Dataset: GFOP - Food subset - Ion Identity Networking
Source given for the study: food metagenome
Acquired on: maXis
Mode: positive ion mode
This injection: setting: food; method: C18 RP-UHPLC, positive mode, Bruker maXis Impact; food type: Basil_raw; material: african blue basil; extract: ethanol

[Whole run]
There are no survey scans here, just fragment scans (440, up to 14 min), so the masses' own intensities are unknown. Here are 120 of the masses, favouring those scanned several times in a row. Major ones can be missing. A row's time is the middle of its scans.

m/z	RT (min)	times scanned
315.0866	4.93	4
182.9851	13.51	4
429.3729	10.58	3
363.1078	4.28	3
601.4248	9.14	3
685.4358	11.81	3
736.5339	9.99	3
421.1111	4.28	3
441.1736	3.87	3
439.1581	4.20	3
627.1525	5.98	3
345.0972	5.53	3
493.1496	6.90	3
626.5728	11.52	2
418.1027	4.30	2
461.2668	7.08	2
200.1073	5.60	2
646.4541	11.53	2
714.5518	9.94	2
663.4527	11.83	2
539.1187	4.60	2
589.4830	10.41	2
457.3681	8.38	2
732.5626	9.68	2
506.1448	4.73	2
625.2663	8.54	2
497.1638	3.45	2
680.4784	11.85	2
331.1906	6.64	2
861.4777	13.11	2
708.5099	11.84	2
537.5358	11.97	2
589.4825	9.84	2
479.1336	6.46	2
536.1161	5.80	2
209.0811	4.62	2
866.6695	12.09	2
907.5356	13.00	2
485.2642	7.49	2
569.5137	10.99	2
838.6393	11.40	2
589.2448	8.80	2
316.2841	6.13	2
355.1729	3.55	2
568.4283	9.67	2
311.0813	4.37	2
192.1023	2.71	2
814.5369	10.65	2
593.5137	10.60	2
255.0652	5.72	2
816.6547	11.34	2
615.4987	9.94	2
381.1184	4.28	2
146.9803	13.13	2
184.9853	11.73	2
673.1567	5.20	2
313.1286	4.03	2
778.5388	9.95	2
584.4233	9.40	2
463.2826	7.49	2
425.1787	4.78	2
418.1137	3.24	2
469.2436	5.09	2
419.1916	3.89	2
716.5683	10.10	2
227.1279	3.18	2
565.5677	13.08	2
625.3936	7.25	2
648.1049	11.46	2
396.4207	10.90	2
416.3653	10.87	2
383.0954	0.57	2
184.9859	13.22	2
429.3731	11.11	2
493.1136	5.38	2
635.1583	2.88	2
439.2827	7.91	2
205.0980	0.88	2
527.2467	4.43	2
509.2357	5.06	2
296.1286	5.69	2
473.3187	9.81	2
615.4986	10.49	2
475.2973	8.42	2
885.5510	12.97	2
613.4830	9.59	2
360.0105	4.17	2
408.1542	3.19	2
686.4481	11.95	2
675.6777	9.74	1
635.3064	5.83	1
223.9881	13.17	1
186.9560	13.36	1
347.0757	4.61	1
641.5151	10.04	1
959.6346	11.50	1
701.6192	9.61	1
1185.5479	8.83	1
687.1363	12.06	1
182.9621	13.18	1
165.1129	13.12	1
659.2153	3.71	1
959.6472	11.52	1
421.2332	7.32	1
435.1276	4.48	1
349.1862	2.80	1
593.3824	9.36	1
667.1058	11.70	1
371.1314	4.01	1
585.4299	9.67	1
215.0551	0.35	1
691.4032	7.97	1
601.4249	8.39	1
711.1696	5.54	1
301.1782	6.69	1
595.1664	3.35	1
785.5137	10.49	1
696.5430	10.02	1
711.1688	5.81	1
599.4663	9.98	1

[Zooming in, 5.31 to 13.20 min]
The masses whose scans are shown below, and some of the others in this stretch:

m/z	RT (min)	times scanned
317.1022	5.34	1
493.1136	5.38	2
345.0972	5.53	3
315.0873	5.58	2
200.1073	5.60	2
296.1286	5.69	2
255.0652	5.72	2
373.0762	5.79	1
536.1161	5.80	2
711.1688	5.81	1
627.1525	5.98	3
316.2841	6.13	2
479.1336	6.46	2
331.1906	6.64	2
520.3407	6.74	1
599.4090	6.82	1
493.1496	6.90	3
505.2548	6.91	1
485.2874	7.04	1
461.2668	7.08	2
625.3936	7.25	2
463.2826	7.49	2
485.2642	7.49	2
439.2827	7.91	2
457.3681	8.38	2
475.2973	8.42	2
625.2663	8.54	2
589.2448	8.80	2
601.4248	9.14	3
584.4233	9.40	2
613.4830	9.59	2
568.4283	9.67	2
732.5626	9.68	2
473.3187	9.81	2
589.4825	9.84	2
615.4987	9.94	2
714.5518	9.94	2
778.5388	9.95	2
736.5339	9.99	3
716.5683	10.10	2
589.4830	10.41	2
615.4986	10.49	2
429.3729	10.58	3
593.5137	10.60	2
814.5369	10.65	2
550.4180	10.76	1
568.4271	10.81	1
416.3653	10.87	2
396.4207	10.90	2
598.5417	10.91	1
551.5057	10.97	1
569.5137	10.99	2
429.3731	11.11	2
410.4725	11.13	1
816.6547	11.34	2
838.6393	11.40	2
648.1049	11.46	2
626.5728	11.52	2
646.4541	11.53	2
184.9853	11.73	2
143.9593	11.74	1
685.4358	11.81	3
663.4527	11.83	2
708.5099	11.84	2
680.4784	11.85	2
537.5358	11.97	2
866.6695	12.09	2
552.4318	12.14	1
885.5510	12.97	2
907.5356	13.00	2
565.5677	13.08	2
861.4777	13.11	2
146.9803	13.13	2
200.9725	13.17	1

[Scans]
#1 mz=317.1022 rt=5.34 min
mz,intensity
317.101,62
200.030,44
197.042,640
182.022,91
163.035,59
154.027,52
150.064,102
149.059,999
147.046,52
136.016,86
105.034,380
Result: Likely formula C17H16O6 ([M+H]+, ion C17H17O6+).
Peaks:
  317.101 C17H17O6+ precursor
  149.059 C9H9O2+
  105.034 C7H5O+

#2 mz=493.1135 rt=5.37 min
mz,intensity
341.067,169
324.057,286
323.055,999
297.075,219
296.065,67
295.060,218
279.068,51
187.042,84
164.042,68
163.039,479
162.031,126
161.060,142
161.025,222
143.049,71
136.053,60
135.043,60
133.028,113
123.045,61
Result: Likely formula C26H20O10 ([M+H]+, ion C26H21O10+).
Candidates for C26H20O10 [M+H]+, with the chance of each:
  O=C(C=Cc1ccc2c(c1)OC(C(=O)O)C(c1ccc(O)c(O)c1)O2)OC=Cc1ccc(O)c(O)c1, p=0.18
  O=C(C=Cc1ccc2c(c1)OC(c1ccc(O)c(O)c1)C(C(=O)O)O2)OC=Cc1ccc(O)c(O)c1, p=0.13
  O=C(O)C=Cc1ccc2c(c1)OC(c1cc(O)c(O)cc1C=CC(=O)O)C(c1ccc(O)c(O)c1)O2, p=0.03
  O=C(C=Cc1ccc(OC(=Cc2ccc(O)c(O)c2)C(=O)O)c(O)c1)OC=Cc1ccc(O)c(O)c1 (in silico), p=0.03
  something else, p=0.63
Peaks:
  341.067 C18H13O7+
  323.055 C18H11O6+
  295.060 C17H11O5+
  163.039 C9H7O3+
  161.060 C10H9O2+
  161.025 C9H5O3+
  143.049 C10H7O+
  133.028 C8H5O2+
  123.045 C7H7O2+

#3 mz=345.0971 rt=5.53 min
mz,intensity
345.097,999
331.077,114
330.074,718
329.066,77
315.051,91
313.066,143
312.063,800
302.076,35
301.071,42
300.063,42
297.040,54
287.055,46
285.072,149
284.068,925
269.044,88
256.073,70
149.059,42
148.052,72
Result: Likely formula C18H16O7 ([M+H]+, ion C18H17O7+). Class: Flavonoids.
Candidates for C18H16O7 [M+H]+, with the chance of each:
  Cirsilineol, COc1cc(-c2cc(=O)c3c(O)c(OC)c(OC)cc3o2)ccc1O, p=0.50
  Eupatorin, COc1ccc(-c2cc(=O)c3c(O)c(OC)c(OC)cc3o2)cc1O, p=0.31
  something else, p=0.19
Peaks:
  345.097 C18H17O7+ precursor
  330.074 C17H14O7+•
  329.066 C17H13O7+ (CH4 lost)
  315.051 C16H11O7+ (C2H6 lost)
  312.063 C17H12O6+•
  301.071 C16H13O6+ (C2H4O lost)
  297.040 C16H9O6+
  287.055 C15H11O6+ (C3H6O lost)
  284.068 C16H12O5+•
  269.044 C15H9O5+ (C3H8O2 lost)
  149.059 C9H9O2+

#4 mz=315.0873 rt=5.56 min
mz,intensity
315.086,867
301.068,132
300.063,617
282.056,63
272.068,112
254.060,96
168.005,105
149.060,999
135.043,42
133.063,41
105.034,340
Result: [M+H]+ of C17H14O6; a weak lead is Pectolinarigenin, COc1ccc(-c2cc(=O)c3c(O)c(OC)c(O)cc3o2)cc1 or something close to it. Class: Flavonoids.
Peaks:
  315.086 C17H15O6+ precursor
  300.063 C16H12O6+•
  272.068 C15H12O5+•
  168.005 C7H4O5+•
  149.060 C9H9O2+
  105.034 C7H5O+

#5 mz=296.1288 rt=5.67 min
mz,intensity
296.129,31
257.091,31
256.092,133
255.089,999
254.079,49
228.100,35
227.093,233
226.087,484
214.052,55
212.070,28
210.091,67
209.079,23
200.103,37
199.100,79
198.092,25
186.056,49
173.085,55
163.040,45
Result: Likely formula C18H17NO3 ([M+H]+, ion C18H18NO3+).
Peaks:
  296.129 C18H18NO3+ precursor
  255.089 C15H13NO3+•
  226.087 C14H12NO2+ (C4H6O lost)
  210.091 C14H12NO+ (C4H6O2 lost)
  186.056 C11H8NO2+
  163.040 C9H7O3+

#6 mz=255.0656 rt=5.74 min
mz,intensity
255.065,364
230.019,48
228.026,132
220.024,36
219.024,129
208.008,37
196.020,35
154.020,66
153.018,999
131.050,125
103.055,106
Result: Tentative formulas, best first: C15H11O4+, score 0.89. If right, neutral C15H10O4, [M+H]+. Under C15H11O4+: fragment formulas: 153.018 C7H5O4+, 131.050 C9H7O+, 103.055 C8H7+.

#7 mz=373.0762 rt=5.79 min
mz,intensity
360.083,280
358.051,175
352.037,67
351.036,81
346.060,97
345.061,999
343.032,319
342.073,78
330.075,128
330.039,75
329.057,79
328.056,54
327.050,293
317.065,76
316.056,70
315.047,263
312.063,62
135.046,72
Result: Tentative formulas, best first: C14H17F3KN2O4+, score 0.95. If right, neutral C14H17F3N2O4, [M+K]+. Under C14H17F3KN2O4+: assigned ions: 343.032 C12H11F3KN2O4+, 316.056 C12H14F3KNO3+, 312.063 C13H14F3KNO2+, 135.046 C5H8FO3+.

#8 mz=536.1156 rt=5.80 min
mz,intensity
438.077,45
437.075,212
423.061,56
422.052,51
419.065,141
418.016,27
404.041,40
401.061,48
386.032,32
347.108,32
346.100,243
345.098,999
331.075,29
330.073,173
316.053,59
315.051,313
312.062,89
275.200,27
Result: Tentative formulas, best first: C23H26N3O8S2+, score 0.12.

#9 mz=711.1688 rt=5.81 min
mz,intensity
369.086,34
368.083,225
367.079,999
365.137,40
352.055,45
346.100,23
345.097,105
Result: Ion formula C36H32NaO14+; adduct and structure open.
Peaks:
  367.079 C18H16NaO7+
  365.137 C20H22NaO5+
  345.097 C18H17O7+

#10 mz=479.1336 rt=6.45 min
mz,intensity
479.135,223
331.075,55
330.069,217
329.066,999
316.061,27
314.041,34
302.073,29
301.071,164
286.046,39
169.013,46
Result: Likely formula C26H22O9 ([M+H]+, ion C26H23O9+).
Peaks:
  479.135 C26H23O9+ precursor
  329.066 C17H13O7+
  301.071 C16H13O6+
  169.013 C7H5O5+

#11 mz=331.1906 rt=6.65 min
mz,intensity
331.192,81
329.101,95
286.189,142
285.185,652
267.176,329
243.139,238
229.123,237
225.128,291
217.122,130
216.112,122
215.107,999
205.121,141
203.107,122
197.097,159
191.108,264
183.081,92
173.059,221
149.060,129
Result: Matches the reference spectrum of carnosol. Formula C20H26O4, ion [M+H]+, structure CC(C)c1cc2c(c(O)c1O)C13CCCC(C)(C)C1CC2OC3=O. Belongs to Prenol lipids.
Peaks:
  331.192 C20H27O4+ precursor
  285.185 C19H25O2+ (CH2O2 lost)
  267.176 C19H23O+ (CH2O2 + H2O lost)
  243.139 C16H19O2+ (C4H8O2 lost)
  229.123 C15H17O2+
  225.128 C16H17O+
  217.122 C14H17O2+
  215.107 C14H15O2+
  203.107 C13H15O2+
  197.097 C14H13O+
  191.108 C12H15O2+
  183.081 C13H11O+
  173.059 C11H9O2+
  149.060 C9H9O2+

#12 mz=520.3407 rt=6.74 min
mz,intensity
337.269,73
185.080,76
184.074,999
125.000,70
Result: Likely the lipid LPC 18:2 (C26H50NO7P, [M+H]+).
Peaks:
  184.074 C5H15NO4P+
  125.000 C2H6O4P+

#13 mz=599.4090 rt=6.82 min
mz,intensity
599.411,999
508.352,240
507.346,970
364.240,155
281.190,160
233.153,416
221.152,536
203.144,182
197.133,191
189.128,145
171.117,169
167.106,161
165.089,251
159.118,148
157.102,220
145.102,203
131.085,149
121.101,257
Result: Ion formula C40H55O4+; adduct and structure open. Class: Prenol lipids.
Peaks:
  599.411 C40H55O4+ precursor
  507.346 C33H47O4+ (C7H8 lost)
  364.240 C25H32O2+•
  281.190 C20H25O+
  203.144 C14H19O+
  197.133 C15H17+
  189.128 C13H17O+
  171.117 C13H15+
  167.106 C10H15O2+
  157.102 C12H13+
  145.102 C11H13+
  131.085 C10H11+
  121.101 C9H13+

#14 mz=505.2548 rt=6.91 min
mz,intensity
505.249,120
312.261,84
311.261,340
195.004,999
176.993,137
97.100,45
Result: Likely formula C22H43O9P ([M+Na]+, ion C22H43NaO9P+). Class: Glycerophospholipids.
Peaks:
  195.004 C3H9NaO6P+
  176.993 C3H7NaO5P+

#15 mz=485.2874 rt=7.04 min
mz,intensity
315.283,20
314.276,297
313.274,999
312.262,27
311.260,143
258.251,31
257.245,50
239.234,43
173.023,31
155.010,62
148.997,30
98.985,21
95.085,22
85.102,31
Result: [M+H]+ of LPG 16:0, C22H45O9P; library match, given at the level the spectrum supports. Branching and the place of the chain on the backbone are not determined. (lysophosphatidylglycerol).
Peaks:
  313.274 C19H37O3+
  155.010 C3H8O5P+

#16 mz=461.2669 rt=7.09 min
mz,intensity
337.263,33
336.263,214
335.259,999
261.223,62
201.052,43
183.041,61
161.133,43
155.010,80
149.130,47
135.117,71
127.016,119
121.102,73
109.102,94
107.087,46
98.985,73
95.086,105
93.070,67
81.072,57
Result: Likely formula C23H41O7P ([M+H]+, ion C23H42O7P+). Class: Glycerophospholipids.
Candidates for C23H41O7P [M+H]+, with the chance of each:
  CCC=CCC=CCC=CCCCCCCCC(=O)OCC(O)COP(=O)(O)OCC, p=0.44
  CCC=CCC=CCC=CCCCCCCCC(=O)OC(CO)COP(=O)(O)OCC (in silico), p=0.04
  something else, p=0.52
Peaks:
  335.259 C21H35O3+
  261.223 C18H29O+
  201.052 C5H14O6P+
  183.041 C5H12O5P+
  161.133 C12H17+
  155.010 C3H8O5P+
  135.117 C10H15+
  127.016 C2H8O4P+
  121.102 C9H13+
  109.102 C8H13+
  107.087 C8H11+
  98.985 H4O4P+
  95.086 C7H11+
  93.070 C7H9+

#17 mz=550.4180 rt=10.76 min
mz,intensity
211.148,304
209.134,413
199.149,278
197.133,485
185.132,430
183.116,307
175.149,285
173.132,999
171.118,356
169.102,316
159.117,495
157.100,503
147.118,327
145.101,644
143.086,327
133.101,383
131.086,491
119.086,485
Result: Small ions: 173.132 C13H17+, 169.102 C13H13+, 159.117 C12H15+, 145.101 C11H13+, 143.086 C11H11+, 133.101 C10H13+, 131.086 C10H11+, 119.086 C9H11+.

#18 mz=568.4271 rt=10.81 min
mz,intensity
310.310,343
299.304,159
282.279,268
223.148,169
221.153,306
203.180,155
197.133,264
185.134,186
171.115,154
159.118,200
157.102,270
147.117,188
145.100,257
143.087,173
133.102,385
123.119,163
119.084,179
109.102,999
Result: Small ions: 157.102 C12H13+, 147.117 C11H15+, 133.102 C10H13+, 109.102 C8H13+.

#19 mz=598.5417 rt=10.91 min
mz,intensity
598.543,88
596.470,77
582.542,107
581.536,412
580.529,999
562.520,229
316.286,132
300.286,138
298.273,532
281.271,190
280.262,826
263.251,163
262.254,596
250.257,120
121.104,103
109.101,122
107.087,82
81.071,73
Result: Losses from the precursor: 2 H2O to 562.520. Small ions: 109.101 C8H13+.

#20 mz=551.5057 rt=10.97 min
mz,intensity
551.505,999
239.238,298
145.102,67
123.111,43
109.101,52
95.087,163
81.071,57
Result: Best ion formula, uncertain: C35H67O4+. Class: Glycerolipids.
Peaks:
  551.505 C35H67O4+ precursor
  239.238 C16H31O+
  145.102 C11H13+
  109.101 C8H13+
  81.071 C6H9+

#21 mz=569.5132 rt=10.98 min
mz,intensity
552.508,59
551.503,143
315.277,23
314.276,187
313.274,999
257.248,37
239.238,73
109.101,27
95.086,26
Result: Likely formula C35H68O5 ([M+H]+, ion C35H69O5+). Class: Glycerolipids.
Peaks:
  551.503 C35H67O4+ (H2O lost)
  313.274 C19H37O3+
  239.238 C16H31O+

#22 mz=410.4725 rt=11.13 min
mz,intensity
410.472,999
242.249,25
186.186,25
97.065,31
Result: Best ion formula, uncertain: C28H60N+.

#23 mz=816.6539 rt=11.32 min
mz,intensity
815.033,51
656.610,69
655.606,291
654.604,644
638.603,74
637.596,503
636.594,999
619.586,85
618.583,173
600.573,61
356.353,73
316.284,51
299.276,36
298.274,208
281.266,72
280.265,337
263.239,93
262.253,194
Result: A weak lead: HexCer 40:1;O4, C46H89NO10, [M+H]+.
Peaks:
  654.604 C40H80NO5+
  637.596 C44H77O2+
  636.594 C40H78NO4+
  618.583 C40H76NO3+
  356.353 C22H46NO2+
  298.274 C18H36NO2+
  280.265 C18H34NO+
  262.253 C18H32N+

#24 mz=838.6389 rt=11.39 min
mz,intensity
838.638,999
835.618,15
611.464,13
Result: Elutes with scan 23, and together they fit one molecule, C46H89NO10, as [M+H]+ there and [M+Na]+ here. That would make the ion C46H89NNaO10+.

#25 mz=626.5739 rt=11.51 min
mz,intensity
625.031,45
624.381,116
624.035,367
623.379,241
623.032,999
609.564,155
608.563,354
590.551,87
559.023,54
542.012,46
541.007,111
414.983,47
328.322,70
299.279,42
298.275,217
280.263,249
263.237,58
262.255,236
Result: Ion formula C38H76NO5+; adduct and structure open. Much of the strong signal is not assigned to this ion.

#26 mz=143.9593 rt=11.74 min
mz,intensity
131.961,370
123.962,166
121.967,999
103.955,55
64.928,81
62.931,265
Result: Likely inorganic or metal-containing ion.

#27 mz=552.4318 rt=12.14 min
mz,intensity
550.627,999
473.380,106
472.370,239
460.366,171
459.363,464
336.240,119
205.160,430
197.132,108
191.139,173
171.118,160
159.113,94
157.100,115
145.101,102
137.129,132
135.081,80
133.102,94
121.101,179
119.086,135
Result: Small ions: 171.118 C13H15+, 159.113 C7H15N2O2+, 145.101 C11H13+, 133.102 C10H13+, 121.101 C9H13+, 119.086 C9H11+.

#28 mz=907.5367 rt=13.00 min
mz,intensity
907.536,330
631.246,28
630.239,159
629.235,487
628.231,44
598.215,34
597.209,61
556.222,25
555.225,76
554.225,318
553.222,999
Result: Best ion formula, uncertain: C55H72N4NaO6+.
Candidates for C55H72N4O6 [M+Na]+, with the chance of each:
  Pheophytin-b, C=Cc1c(C)c2cc3nc(c4c5[nH]c(cc6nc(cc1[nH]2)C(C=O)=C6CC)c(C)c5C(=O)C4C(=O)OC)C(CCC(=O)OCC=C(C)CCCC(C)CCCC(C)CCCC(C)C)C3C, p=0.13
  something else, p=0.87
Peaks:
  907.536 C55H72N4NaO6+ precursor
  553.222 C33H30N4NaO3+

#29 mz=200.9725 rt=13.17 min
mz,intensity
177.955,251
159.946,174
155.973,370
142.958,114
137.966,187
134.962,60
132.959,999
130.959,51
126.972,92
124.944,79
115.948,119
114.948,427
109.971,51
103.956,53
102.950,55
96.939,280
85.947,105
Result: Likely inorganic or metal-containing ion.

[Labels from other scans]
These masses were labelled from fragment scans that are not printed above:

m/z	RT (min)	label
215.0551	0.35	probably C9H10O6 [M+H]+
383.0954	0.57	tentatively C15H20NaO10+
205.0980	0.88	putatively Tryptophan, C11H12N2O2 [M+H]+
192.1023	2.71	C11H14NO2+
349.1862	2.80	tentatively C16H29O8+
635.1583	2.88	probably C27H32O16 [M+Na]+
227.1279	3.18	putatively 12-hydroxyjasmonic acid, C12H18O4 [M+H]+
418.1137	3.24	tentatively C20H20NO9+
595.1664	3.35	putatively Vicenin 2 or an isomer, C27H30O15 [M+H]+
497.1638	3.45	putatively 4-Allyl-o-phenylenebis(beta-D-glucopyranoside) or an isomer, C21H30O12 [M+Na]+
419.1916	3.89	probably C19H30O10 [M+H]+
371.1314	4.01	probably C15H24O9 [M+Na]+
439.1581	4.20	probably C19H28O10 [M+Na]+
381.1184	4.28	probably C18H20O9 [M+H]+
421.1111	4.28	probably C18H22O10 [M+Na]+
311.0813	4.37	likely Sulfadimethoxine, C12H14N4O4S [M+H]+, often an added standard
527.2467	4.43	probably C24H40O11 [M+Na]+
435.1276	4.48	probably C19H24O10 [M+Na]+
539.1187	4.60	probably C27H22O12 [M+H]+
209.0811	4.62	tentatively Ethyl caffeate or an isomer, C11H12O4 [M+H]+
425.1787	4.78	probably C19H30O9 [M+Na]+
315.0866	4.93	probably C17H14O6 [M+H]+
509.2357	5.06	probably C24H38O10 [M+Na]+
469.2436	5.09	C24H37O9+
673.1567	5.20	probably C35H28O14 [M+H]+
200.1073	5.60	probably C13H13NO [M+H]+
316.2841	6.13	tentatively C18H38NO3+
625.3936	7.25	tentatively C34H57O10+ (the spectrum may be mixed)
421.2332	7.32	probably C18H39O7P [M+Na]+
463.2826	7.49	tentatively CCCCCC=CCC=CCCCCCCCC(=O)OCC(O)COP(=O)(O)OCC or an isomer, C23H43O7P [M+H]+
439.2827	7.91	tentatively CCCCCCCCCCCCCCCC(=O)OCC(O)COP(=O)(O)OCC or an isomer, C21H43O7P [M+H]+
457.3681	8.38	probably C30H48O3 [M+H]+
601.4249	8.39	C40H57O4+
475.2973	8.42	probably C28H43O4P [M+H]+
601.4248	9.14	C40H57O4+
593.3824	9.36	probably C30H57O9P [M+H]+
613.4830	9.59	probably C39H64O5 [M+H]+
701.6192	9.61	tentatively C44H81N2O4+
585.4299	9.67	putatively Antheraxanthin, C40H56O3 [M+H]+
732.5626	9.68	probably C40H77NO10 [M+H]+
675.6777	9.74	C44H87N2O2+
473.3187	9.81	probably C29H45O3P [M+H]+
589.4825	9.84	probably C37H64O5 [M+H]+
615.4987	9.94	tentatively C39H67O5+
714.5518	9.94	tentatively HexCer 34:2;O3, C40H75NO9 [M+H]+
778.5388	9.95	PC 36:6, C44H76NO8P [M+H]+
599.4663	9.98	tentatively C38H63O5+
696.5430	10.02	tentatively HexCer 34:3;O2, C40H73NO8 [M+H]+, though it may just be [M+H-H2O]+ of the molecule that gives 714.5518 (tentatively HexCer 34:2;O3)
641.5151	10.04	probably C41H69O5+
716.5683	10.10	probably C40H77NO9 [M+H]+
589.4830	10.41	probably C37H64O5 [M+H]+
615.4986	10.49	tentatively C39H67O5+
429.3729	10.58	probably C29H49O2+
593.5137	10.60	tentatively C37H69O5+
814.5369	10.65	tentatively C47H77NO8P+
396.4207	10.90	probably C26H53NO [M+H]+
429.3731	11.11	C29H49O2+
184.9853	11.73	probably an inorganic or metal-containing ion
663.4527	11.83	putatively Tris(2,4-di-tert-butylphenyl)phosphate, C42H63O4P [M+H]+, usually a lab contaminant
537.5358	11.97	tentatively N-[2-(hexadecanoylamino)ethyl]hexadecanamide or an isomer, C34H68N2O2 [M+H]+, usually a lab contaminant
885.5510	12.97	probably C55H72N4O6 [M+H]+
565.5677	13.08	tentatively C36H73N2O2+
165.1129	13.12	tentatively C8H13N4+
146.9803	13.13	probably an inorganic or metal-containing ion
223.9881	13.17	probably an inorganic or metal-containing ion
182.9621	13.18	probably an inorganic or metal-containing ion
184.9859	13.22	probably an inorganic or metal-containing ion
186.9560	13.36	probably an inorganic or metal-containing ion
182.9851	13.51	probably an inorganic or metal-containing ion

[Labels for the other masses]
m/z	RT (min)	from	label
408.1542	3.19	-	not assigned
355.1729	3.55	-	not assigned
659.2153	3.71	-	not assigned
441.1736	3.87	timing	probably [M+Na]+ of the molecule that gives 419.1916 (C19H30O10)
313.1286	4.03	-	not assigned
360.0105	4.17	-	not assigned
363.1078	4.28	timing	probably [M+H-H2O]+ of the molecule that gives 381.1184 (C18H20O9)
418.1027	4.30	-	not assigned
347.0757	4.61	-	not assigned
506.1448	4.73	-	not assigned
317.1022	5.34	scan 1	probably C17H16O6 [M+H]+
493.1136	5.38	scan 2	probably C26H20O10 [M+H]+
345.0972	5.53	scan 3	probably C18H16O7 [M+H]+
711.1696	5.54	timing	probably [2M+Na]+ of the molecule that gives 345.0972 (C18H16O7)
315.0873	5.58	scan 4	tentatively Pectolinarigenin or an isomer, C17H14O6 [M+H]+
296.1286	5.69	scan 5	probably C18H17NO3 [M+H]+
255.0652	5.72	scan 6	not assigned
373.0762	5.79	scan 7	not assigned
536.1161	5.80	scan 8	not assigned
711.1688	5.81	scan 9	C36H32NaO14+
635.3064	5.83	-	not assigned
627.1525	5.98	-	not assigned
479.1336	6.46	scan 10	probably C26H22O9 [M+H]+
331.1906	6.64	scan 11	putatively carnosol, C20H26O4 [M+H]+
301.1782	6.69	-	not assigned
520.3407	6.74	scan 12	likely LPC 18:2, C26H50NO7P [M+H]+
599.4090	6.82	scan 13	C40H55O4+
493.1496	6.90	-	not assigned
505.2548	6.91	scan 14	probably C22H43O9P [M+Na]+
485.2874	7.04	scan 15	putatively LPG 16:0, C22H45O9P [M+H]+
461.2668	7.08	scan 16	probably C23H41O7P [M+H]+
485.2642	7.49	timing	probably [M+Na]+ of the molecule that gives 463.2826 (tentatively CCCCCC=CCC=CCCCCCCCC(=O)OCC(O)COP(=O)(O)OCC or an isomer)
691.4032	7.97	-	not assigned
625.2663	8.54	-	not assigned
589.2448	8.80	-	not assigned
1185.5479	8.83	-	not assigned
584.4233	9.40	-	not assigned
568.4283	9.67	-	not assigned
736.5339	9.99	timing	probably [M+Na]+ of the molecule that gives 714.5518 (tentatively HexCer 34:2;O3)
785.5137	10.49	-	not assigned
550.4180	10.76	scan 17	not assigned
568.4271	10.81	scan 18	not assigned
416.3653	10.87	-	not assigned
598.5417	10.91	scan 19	not assigned
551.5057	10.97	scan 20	tentatively C35H67O4+
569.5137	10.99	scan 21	probably C35H68O5 [M+H]+
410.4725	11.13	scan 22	tentatively C28H60N+
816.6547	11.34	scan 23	tentatively HexCer 40:1;O4, C46H89NO10 [M+H]+
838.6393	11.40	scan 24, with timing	probably [M+Na]+ of the molecule that gives 816.6547 (tentatively HexCer 40:1;O4)
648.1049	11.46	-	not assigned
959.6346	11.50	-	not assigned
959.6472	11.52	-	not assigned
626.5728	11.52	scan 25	probably C38H76NO5+ (the spectrum may be mixed)
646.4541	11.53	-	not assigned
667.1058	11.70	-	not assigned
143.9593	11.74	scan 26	probably an inorganic or metal-containing ion
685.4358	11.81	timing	probably [M+Na]+ of the molecule that gives 663.4527 (putatively Tris(2,4-di-tert-butylphenyl)phosphate), usually a lab contaminant
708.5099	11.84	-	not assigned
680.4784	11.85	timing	probably [M+NH4]+ of the molecule that gives 663.4527 (putatively Tris(2,4-di-tert-butylphenyl)phosphate), usually a lab contaminant
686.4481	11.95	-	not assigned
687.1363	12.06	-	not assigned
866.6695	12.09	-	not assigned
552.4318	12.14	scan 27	not assigned
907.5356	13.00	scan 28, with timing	probably [M+Na]+ of the molecule that gives 885.5510 (C55H72N4O6)
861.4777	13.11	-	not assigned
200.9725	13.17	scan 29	probably an inorganic or metal-containing ion

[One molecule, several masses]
- At 3.89 min, 2 masses probably come from one molecule, C19H30O10: 419.1916 [M+H]+ and 441.1736 [M+Na]+.
- At 4.28 min, 2 masses probably come from one molecule, C18H20O9: 381.1184 [M+H]+ and 363.1078 [M+H-H2O]+.
- At 5.53 min, 2 masses probably come from one molecule, C18H16O7: 345.0972 [M+H]+ and 711.1696 [2M+Na]+.
- At 7.49 min, 2 masses probably come from one molecule, tentatively CCCCCC=CCC=CCCCCCCCC(=O)OCC(O)COP(=O)(O)OCC or an isomer (C23H43O7P): 463.2826 [M+H]+ and 485.2642 [M+Na]+.
- At 9.94 min, 2 masses probably come from one molecule, tentatively HexCer 34:2;O3 (C40H75NO9): 714.5518 [M+H]+ and 736.5339 [M+Na]+.
- At 11.34 min, 2 masses probably come from one molecule, tentatively HexCer 40:1;O4 (C46H89NO10): 816.6547 [M+H]+ and 838.6393 [M+Na]+.
- At 11.83 min, 3 masses probably come from one molecule, putatively Tris(2,4-di-tert-butylphenyl)phosphate (C42H63O4P), usually a lab contaminant: 663.4527 [M+H]+, 685.4358 [M+Na]+ and 680.4784 [M+NH4]+.
- At 12.97 min, 2 masses probably come from one molecule, C55H72N4O6: 885.5510 [M+H]+ and 907.5356 [M+Na]+.